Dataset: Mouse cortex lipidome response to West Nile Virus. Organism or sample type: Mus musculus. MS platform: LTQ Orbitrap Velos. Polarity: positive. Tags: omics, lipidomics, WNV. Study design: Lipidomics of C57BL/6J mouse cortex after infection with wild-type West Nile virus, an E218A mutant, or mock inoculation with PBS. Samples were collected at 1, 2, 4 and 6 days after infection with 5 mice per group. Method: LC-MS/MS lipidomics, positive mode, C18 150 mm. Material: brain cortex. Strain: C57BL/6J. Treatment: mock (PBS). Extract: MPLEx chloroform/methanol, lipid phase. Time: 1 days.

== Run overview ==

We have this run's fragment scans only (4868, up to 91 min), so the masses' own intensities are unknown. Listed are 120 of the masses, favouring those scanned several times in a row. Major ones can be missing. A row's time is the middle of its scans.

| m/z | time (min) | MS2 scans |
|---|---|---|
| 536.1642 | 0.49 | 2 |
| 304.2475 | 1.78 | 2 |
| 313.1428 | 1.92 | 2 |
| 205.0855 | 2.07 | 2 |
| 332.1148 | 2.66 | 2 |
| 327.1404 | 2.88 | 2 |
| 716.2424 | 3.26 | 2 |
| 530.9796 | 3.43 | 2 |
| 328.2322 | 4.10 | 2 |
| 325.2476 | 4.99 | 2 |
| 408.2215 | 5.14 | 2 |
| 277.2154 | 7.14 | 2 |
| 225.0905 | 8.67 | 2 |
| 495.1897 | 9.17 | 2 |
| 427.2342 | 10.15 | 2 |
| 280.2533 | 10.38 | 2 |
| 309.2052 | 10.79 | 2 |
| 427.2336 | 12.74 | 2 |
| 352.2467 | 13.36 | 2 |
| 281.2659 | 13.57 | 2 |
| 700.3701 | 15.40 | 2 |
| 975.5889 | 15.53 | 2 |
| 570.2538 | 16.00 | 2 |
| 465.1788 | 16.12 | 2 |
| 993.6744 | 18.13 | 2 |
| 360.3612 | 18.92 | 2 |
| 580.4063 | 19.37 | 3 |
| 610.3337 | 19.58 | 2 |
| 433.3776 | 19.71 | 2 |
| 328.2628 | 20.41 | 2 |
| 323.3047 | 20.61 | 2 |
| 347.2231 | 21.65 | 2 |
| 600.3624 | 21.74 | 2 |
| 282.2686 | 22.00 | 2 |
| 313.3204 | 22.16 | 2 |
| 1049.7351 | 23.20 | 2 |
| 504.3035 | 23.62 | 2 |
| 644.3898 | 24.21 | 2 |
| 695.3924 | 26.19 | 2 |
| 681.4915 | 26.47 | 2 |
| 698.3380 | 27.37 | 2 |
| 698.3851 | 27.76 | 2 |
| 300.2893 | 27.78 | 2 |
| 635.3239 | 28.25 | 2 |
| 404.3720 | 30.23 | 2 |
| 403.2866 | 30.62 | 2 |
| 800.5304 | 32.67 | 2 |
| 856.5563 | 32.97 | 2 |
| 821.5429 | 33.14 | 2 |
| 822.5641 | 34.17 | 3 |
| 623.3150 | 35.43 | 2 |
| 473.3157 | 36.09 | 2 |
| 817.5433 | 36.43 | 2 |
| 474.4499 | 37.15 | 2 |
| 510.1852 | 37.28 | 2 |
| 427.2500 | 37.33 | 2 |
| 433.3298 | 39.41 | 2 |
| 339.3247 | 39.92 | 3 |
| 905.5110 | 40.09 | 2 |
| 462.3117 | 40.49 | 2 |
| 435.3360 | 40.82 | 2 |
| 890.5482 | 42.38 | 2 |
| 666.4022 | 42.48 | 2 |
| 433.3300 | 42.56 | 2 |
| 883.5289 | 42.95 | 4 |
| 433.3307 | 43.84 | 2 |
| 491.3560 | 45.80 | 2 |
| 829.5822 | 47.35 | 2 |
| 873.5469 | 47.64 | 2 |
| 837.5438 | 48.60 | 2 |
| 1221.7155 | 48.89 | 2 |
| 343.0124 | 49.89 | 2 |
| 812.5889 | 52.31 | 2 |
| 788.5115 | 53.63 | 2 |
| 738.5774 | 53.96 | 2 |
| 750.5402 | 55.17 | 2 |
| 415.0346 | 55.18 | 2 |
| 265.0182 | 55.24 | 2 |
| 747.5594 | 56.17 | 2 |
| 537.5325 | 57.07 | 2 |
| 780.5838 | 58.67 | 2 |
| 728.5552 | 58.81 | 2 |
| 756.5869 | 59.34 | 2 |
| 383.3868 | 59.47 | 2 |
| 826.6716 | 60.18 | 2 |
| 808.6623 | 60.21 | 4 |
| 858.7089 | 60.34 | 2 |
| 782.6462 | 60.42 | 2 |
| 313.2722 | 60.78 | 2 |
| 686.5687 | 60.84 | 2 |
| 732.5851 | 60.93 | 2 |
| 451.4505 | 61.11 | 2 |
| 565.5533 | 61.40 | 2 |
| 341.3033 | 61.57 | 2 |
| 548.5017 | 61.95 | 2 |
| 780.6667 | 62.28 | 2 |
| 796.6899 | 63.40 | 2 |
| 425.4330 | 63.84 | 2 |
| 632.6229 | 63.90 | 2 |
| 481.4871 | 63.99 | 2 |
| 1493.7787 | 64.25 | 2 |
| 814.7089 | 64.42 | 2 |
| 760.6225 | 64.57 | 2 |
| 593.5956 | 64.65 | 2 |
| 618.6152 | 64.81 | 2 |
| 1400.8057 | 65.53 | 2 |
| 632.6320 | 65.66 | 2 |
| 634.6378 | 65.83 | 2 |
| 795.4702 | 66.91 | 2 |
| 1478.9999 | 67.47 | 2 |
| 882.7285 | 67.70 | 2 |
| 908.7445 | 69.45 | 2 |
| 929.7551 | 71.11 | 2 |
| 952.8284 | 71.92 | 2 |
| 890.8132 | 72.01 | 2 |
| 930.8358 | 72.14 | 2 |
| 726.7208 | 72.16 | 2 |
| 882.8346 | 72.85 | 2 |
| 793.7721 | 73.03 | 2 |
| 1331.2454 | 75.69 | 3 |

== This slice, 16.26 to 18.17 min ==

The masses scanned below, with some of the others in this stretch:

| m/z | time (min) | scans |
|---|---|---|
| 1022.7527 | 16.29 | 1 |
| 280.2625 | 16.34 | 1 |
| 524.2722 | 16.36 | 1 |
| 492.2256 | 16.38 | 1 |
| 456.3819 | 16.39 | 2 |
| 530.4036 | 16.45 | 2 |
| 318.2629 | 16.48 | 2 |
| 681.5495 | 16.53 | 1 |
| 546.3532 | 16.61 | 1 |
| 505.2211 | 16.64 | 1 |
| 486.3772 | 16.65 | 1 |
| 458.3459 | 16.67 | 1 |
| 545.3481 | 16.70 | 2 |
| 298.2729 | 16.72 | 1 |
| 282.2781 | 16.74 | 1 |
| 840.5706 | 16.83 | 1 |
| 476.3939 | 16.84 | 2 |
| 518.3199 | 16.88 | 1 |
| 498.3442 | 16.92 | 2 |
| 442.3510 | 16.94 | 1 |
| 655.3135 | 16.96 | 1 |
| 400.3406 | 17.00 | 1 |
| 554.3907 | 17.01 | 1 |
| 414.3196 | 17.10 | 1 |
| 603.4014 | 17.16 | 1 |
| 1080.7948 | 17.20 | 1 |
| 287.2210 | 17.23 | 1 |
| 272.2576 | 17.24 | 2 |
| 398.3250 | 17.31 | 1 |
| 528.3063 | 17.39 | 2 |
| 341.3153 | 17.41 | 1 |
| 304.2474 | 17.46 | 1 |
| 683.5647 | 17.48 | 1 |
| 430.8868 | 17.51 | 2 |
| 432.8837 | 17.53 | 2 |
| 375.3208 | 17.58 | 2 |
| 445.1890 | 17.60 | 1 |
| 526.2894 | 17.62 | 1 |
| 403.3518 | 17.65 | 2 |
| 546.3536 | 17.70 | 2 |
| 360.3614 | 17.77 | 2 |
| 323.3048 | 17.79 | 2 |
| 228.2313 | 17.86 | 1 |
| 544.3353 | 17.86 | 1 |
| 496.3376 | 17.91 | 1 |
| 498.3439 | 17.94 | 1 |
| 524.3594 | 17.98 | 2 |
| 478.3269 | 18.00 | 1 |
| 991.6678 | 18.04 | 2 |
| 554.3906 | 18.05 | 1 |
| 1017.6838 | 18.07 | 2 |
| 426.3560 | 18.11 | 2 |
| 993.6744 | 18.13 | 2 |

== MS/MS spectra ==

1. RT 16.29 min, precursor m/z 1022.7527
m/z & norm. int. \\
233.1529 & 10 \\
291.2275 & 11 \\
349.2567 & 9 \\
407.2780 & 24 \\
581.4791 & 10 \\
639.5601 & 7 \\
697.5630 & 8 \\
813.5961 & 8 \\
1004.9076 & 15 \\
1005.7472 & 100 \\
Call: Best ion formula, uncertain: C51H108NO18+. A better scan would help confirm this.

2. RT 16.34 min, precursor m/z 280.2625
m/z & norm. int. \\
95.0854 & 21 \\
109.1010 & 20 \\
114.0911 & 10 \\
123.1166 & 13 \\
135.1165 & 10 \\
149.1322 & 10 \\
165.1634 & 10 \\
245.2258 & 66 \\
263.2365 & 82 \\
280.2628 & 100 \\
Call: Likely the lipid FA 18:2 amide (C18H33NO, [M+H]+). (p = 0.75).
Peak formulas, by exact mass: 95.0854: C7H11+; 109.1010: C8H13+; 114.0911: C6H12NO+; 123.1166: C9H15+; 135.1165: C10H15+; 149.1322: C11H17+; 165.1634: C12H21+; 245.2258: C18H29+ (loss of H2O + NH3); 263.2365: C18H31O+ (loss of NH3); 280.2628: precursor

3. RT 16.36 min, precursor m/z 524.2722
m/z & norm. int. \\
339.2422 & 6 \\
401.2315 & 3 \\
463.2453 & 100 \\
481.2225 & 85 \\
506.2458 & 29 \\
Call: Best ion formula, uncertain: C29H38N3O6+. A better scan would help confirm this. (p = 0.69).
Peak formulas, by exact mass: 339.2422: C22H31N2O+; 481.2225: C26H31N3O6+•

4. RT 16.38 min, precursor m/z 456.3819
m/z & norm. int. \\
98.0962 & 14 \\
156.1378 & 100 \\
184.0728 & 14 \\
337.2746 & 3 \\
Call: Best ion formula, uncertain: C30H50NO2+. A better scan would help confirm this. (p = 0.81).
Peak formulas, by exact mass: 98.0962: C6H12N+; 156.1378: C9H18NO+

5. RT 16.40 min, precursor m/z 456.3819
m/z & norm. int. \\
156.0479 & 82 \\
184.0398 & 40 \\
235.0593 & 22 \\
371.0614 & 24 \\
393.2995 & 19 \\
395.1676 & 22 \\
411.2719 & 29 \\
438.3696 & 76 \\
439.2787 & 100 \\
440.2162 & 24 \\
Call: Best ion formula, uncertain: C30H50NO2+. A better scan would help confirm this. Some main peaks are unassigned, so the spectrum may be mixed.

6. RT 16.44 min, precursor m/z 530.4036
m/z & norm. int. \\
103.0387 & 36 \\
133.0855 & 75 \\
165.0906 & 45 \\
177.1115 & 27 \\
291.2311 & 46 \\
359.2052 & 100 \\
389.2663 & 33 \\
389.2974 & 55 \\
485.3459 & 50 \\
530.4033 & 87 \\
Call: C29H56NO7+; most likely C29H52O7 as [M+NH4]+. No structure assigned. (p = 0.89).
Peak formulas, by exact mass: 103.0387: C4H7O3+; 165.0906: C10H13O2+; 291.2311: C19H31O2+; 359.2052: C18H31O7+; 485.3459: C27H49O7+ (loss of C2H7N); 530.4033: precursor
Candidates for C29H52O7 [M+NH4]+, with the chance of each: CCCCCCCCCc1ccc(OCCOCCOCCOCCOCCOCCOCC)cc1 0.10; CCCCCCCCC(C)(C)c1ccc(OCCOCCOCCOCCOCCOCCO)cc1 (in silico) 0.03; none of these 0.87

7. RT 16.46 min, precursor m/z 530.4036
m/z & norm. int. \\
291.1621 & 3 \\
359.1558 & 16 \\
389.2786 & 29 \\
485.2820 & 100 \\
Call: Best ion formula, uncertain: C29H56NO7+. A better scan would help confirm this. Some main peaks are unassigned, so the spectrum may be mixed.

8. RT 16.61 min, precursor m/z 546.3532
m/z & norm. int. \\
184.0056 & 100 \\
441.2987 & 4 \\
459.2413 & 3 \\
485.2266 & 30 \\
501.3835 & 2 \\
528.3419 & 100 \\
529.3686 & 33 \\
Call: The ion is C28H53NO7P+. A better scan would help confirm this.

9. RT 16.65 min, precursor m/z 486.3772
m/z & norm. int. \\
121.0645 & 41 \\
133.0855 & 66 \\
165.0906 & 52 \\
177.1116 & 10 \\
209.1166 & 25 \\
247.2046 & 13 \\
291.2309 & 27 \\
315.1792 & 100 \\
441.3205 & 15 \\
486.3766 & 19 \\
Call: C27H52NO6+; most likely C27H48O6 as [M+NH4]+. No structure assigned. (p = 0.97).
Peak formulas, by exact mass: 121.0645: C8H9O+; 165.0906: C10H13O2+; 209.1166: C12H17O3+; 247.2046: C17H27O+; 315.1792: C16H27O6+; 441.3205: C25H45O6+ (loss of C2H7N); 486.3766: precursor

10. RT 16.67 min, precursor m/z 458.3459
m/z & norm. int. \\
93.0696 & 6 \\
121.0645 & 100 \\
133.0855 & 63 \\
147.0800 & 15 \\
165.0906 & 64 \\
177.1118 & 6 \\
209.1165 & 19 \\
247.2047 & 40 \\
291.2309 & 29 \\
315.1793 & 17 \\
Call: C25H48NO6+; most likely C25H44O6 as [M+NH4]+. No structure assigned. (p = 0.99).
Peak formulas, by exact mass: 93.0696: C7H9+; 121.0645: C8H9O+; 147.0800: C10H11O+; 165.0906: C10H13O2+; 209.1165: C12H17O3+; 247.2047: C17H27O+; 315.1793: C16H27O6+
Candidates for C25H44O6 [M+NH4]+, with the chance of each: CCCCCCC(C)(C)c1ccc(OCCOCCOCCOCCOCCO)cc1 0.43; CCCCCCCCCc1ccc(OCCOCCOCCOCCOCCO)cc1 0.11; CCCCCC(C)(CC)c1ccc(OCCOCCOCCOCCOCCO)cc1 0.04; CCC(C)CCC(CC)c1ccc(OCCOCCOCCOCCOCCO)cc1 0.04; none of these 0.38

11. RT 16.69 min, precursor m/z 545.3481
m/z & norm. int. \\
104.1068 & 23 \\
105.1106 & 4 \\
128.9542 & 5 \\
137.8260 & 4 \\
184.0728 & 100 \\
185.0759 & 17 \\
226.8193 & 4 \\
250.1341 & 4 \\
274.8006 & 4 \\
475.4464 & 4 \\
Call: Best ion formula, uncertain: C31H50N2O4P+. This ion alone may not settle the call. (p = 0.63).
Peak formulas, by exact mass: 104.1068: C5H14NO+; 184.0728: C5H15NO4P+

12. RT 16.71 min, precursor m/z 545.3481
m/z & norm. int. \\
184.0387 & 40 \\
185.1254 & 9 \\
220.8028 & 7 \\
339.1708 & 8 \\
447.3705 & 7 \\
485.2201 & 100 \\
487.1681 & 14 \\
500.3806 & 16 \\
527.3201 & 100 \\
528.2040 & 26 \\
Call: Best ion formula, uncertain: C31H50N2O4P+. This ion alone may not settle the call.

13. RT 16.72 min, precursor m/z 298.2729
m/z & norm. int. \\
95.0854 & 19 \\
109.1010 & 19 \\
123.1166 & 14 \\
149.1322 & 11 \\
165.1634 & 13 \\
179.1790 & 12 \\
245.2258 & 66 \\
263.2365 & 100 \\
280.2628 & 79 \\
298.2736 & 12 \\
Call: Level 3: related to FA 18:2, with +H3N (+17.0265 Da). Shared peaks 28, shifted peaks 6. Ion formula C18H36NO2+. The scaffold is a hypothesis.
Peak formulas, by exact mass: 95.0854: C7H11+; 109.1010: C8H13+; 123.1166: C9H15+; 149.1322: C11H17+; 165.1634: C12H21+; 179.1790: C13H23+; 245.2258: C18H29+ (loss of 2 H2O + NH3); 263.2365: C18H31O+ (loss of H2O + NH3); 280.2628: C18H34NO+ (loss of H2O); 298.2736: precursor

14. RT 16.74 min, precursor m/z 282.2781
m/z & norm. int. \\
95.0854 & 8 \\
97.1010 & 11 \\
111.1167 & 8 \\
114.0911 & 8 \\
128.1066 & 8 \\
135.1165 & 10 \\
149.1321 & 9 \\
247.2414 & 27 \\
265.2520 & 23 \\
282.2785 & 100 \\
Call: Tentatively the lipid FA 18:1 amide (C18H35NO, [M+H]+). (p = 0.50).
Peak formulas, by exact mass: 95.0854: C7H11+; 97.1010: C7H13+; 111.1167: C8H15+; 114.0911: C6H12NO+; 128.1066: C7H14NO+; 135.1165: C10H15+; 149.1321: C11H17+; 247.2414: C18H31+ (loss of H2O + NH3); 265.2520: C18H33O+ (loss of NH3); 282.2785: precursor

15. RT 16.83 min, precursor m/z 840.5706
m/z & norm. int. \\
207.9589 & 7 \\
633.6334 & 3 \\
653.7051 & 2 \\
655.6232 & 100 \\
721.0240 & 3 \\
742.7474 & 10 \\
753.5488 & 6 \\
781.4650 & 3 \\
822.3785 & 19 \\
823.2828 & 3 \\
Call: Best ion formula, uncertain: C46H83NO10P+.

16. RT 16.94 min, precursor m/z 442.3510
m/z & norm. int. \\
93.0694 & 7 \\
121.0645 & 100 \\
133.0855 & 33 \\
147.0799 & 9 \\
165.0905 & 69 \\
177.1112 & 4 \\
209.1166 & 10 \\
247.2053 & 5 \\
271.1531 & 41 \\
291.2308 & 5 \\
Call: The ion is C25H48NO5+. (p = 0.99).
Peak formulas, by exact mass: 93.0694: C7H9+; 121.0645: C8H9O+; 147.0799: C10H11O+; 165.0905: C10H13O2+; 209.1166: C12H17O3+; 271.1531: C14H23O5+

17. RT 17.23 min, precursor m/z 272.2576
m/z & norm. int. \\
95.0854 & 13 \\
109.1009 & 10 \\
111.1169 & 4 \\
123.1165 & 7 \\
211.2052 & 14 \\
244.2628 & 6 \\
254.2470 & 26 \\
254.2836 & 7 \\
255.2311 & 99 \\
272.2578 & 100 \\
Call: [M+H]+ of C16H33NO2. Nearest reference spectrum Myristoyl Ethanolamide, CCCCCCCCCCCCCC(=O)NCCO; the fit is partial, so an isomer is as likely. In shorthand, NAE 14:0. Branching and double-bond position are not determined by this spectrum.
Peak formulas, by exact mass: 95.0854: C7H11+; 109.1009: C8H13+; 111.1169: C8H15+; 123.1165: C9H15+; 211.2052: C14H27O+ (loss of C2H7NO); 254.2470: C16H32NO+ (loss of H2O); 255.2311: C16H31O2+ (loss of NH3); 272.2578: precursor

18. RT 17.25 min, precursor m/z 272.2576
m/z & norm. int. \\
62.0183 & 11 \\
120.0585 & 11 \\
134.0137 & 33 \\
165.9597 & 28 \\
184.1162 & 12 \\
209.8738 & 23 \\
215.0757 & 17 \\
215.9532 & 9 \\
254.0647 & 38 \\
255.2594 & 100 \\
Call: Best ion formula, uncertain: C16H34NO2+. Some main peaks are unassigned, so the spectrum may be mixed.

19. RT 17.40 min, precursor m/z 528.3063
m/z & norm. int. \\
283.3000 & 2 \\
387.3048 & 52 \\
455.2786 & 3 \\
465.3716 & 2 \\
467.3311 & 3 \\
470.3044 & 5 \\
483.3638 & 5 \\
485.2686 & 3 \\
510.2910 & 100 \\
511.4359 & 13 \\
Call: The ion is C27H47NO7P+. A better scan would help confirm this.

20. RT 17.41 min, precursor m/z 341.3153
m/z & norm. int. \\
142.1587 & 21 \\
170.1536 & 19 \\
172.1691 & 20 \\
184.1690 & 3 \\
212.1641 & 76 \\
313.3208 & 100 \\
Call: C20H41N2O2+; most likely C20H40N2O2 as [M+H]+. No structure assigned. (p = 0.99).
Peak formulas, by exact mass: 142.1587: C9H20N+; 170.1536: C10H20NO+; 172.1691: C10H22NO+; 212.1641: C12H22NO2+; 313.3208: C19H41N2O+ (loss of CO)

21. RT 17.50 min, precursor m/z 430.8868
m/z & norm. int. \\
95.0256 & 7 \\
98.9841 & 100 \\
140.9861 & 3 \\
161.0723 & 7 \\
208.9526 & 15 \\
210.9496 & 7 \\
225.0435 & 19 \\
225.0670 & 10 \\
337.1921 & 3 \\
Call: Likely inorganic or metal-containing ion. A better scan would help confirm this. (p = 0.77)

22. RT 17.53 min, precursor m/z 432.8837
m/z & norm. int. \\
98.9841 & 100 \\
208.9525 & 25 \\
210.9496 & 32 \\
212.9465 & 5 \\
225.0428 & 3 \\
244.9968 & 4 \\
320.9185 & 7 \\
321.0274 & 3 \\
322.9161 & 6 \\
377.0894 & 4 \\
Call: Likely inorganic or metal-containing ion. (p = 0.80)

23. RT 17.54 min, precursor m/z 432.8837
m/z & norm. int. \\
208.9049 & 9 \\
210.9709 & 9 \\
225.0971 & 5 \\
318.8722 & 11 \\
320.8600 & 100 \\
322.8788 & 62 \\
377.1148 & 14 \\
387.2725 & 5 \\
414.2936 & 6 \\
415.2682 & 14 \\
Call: Likely inorganic or metal-containing ion. A better scan would help confirm this. (p = 0.78)

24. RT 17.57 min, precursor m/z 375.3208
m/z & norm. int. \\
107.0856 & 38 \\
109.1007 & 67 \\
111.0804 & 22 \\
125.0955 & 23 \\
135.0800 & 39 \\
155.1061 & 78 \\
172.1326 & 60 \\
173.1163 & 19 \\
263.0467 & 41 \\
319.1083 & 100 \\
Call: Small ions: 111.0804 C7H11O+, 109.1007 C8H13+, 107.0856 C8H11+. No formula scored well. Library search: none.

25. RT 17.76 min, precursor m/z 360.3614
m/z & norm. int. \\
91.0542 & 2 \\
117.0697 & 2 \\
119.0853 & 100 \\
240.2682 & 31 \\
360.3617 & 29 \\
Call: The ion is C25H46N+. (p = 1.00).
Peak formulas, by exact mass: 119.0853: C9H11+; 240.2682: C16H34N+; 360.3617: precursor

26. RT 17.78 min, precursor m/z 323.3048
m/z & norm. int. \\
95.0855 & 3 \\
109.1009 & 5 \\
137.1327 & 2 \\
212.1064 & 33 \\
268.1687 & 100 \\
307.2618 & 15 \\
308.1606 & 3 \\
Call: The ion is C20H39N2O+. A better scan would help confirm this. Some main peaks are unassigned, so the spectrum may be mixed.

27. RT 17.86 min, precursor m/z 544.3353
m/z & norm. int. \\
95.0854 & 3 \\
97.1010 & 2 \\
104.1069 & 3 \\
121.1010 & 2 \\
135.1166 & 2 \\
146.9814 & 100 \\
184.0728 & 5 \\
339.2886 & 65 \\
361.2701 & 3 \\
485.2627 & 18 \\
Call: C26H52NNaO7P+; most likely C26H52NO7P as [M+Na]+. No structure assigned. (p = 0.98). Class: Glycerophospholipids.
Peak formulas, by exact mass: 146.9814: C2H5NaO4P+; 339.2886: C21H39O3+; 485.2627: C23H43NaO7P+ (loss of C3H9N)

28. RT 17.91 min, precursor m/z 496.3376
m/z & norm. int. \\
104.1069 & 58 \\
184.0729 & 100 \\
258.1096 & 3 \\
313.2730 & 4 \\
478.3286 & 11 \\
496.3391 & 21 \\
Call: Lipid: LPC 16:0 (C24H50NO7P, [M+H]+). The spectrum gives chain length, not branching or attachment site.
Peak formulas, by exact mass: 104.1069: C5H14NO+; 184.0729: C5H15NO4P+; 478.3286: C24H49NO6P+ (loss of H2O); 496.3391: precursor

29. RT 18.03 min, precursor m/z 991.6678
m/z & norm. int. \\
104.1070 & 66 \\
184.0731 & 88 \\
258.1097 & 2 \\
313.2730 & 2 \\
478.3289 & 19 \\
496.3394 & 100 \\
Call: The ion is C48H101N2O14P2+. (p = 0.99). Class: Glycerophospholipids.
Peak formulas, by exact mass: 104.1070: C5H14NO+; 184.0731: C5H15NO4P+

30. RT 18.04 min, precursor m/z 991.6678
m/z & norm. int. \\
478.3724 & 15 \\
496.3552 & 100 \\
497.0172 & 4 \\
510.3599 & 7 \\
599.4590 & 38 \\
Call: The ion is C48H101N2O14P2+. A better scan would help confirm this. (p = 0.97).
Peak formulas, by exact mass: 599.4590: C33H63N2O7+

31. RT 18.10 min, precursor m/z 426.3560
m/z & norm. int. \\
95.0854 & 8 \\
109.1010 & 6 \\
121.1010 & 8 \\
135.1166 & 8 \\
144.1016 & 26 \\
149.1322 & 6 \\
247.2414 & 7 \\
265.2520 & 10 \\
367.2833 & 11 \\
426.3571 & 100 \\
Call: The ion is C25H48NO4+. (p = 1.00).
Peak formulas, by exact mass: 95.0854: C7H11+; 109.1010: C8H13+; 121.1010: C9H13+; 135.1166: C10H15+; 144.1016: C7H14NO2+; 149.1322: C11H17+; 247.2414: C18H31+; 265.2520: C18H33O+; 367.2833: C22H39O4+ (loss of C3H9N); 426.3571: precursor

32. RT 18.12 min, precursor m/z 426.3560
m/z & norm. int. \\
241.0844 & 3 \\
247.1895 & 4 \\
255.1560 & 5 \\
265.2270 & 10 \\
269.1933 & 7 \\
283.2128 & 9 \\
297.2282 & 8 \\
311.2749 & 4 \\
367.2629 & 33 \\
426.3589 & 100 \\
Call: The ion is C25H48NO4+. A better scan would help confirm this.

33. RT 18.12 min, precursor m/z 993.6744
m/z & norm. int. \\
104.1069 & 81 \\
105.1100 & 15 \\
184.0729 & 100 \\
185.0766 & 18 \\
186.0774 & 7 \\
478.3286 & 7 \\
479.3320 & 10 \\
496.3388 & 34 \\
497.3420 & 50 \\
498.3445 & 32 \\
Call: Best ion formula, uncertain: C48H101N2O14P2+. The selected precursor is its M+2 isotope peak. (p = 0.65)

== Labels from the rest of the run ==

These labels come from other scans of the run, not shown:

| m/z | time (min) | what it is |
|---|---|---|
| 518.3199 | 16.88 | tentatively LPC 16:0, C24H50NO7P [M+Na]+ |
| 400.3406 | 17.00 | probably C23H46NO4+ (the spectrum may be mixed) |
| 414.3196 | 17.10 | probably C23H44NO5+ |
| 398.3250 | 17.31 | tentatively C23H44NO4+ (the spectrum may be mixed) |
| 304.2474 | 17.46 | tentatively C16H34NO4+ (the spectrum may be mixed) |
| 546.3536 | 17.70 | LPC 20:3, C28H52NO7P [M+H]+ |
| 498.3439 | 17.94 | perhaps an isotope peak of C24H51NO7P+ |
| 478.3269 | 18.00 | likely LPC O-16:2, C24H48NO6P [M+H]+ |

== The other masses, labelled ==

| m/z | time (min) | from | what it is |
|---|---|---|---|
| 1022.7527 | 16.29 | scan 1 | tentatively C51H108NO18+ |
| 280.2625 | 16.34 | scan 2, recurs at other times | likely FA 18:2 amide, C18H33NO [M+H]+ (perhaps background, or a peak's tail) |
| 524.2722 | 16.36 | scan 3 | tentatively C29H38N3O6+ |
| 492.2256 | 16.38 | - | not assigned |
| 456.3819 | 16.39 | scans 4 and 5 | tentatively C30H50NO2+ |
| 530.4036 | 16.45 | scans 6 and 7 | probably C29H52O7 [M+NH4]+ |
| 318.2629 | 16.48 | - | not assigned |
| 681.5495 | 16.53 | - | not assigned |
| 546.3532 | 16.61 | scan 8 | probably C28H53NO7P+ |
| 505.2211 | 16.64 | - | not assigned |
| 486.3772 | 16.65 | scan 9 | probably C27H48O6 [M+NH4]+ |
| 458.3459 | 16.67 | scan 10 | probably C25H44O6 [M+NH4]+ |
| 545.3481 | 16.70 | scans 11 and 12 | tentatively C31H50N2O4P+ |
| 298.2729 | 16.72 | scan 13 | C18H36NO2+ |
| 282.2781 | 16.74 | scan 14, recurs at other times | tentatively FA 18:1 amide, C18H35NO [M+H]+, usually a lab contaminant (perhaps background, or a peak's tail) |
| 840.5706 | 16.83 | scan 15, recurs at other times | tentatively C46H83NO10P+ (perhaps background, or a peak's tail) |
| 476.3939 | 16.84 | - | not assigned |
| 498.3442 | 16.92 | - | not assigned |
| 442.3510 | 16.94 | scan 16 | C25H48NO5+ |
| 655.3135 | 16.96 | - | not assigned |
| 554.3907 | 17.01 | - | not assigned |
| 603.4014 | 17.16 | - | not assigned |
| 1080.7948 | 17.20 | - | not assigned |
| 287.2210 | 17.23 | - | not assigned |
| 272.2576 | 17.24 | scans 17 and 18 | tentatively Myristoyl Ethanolamide or an isomer, C16H33NO2 [M+H]+ |
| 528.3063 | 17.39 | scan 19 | probably C27H47NO7P+ |
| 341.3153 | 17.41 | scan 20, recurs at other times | probably C20H40N2O2 [M+H]+ (perhaps background, or a peak's tail) |
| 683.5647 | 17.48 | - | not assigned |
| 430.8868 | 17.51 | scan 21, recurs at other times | probably an inorganic or metal-containing ion (perhaps background, or a peak's tail) |
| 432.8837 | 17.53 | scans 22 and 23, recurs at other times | probably an inorganic or metal-containing ion (perhaps background, or a peak's tail) |
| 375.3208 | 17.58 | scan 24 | not assigned |
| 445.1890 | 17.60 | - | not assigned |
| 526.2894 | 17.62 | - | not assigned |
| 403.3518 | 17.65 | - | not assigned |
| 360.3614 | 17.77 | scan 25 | C25H46N+ |
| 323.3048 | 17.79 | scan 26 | probably C20H39N2O+ (the spectrum may be mixed) |
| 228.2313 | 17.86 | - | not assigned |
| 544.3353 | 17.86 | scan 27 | probably C26H52NO7P [M+Na]+ |
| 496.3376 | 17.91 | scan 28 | LPC 16:0, C24H50NO7P [M+H]+ |
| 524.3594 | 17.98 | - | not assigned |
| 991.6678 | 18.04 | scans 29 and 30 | C48H101N2O14P2+ |
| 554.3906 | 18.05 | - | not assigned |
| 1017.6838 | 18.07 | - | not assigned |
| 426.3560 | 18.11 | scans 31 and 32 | C25H48NO4+ |
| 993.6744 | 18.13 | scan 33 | perhaps an isotope peak of C48H101N2O14P2+ |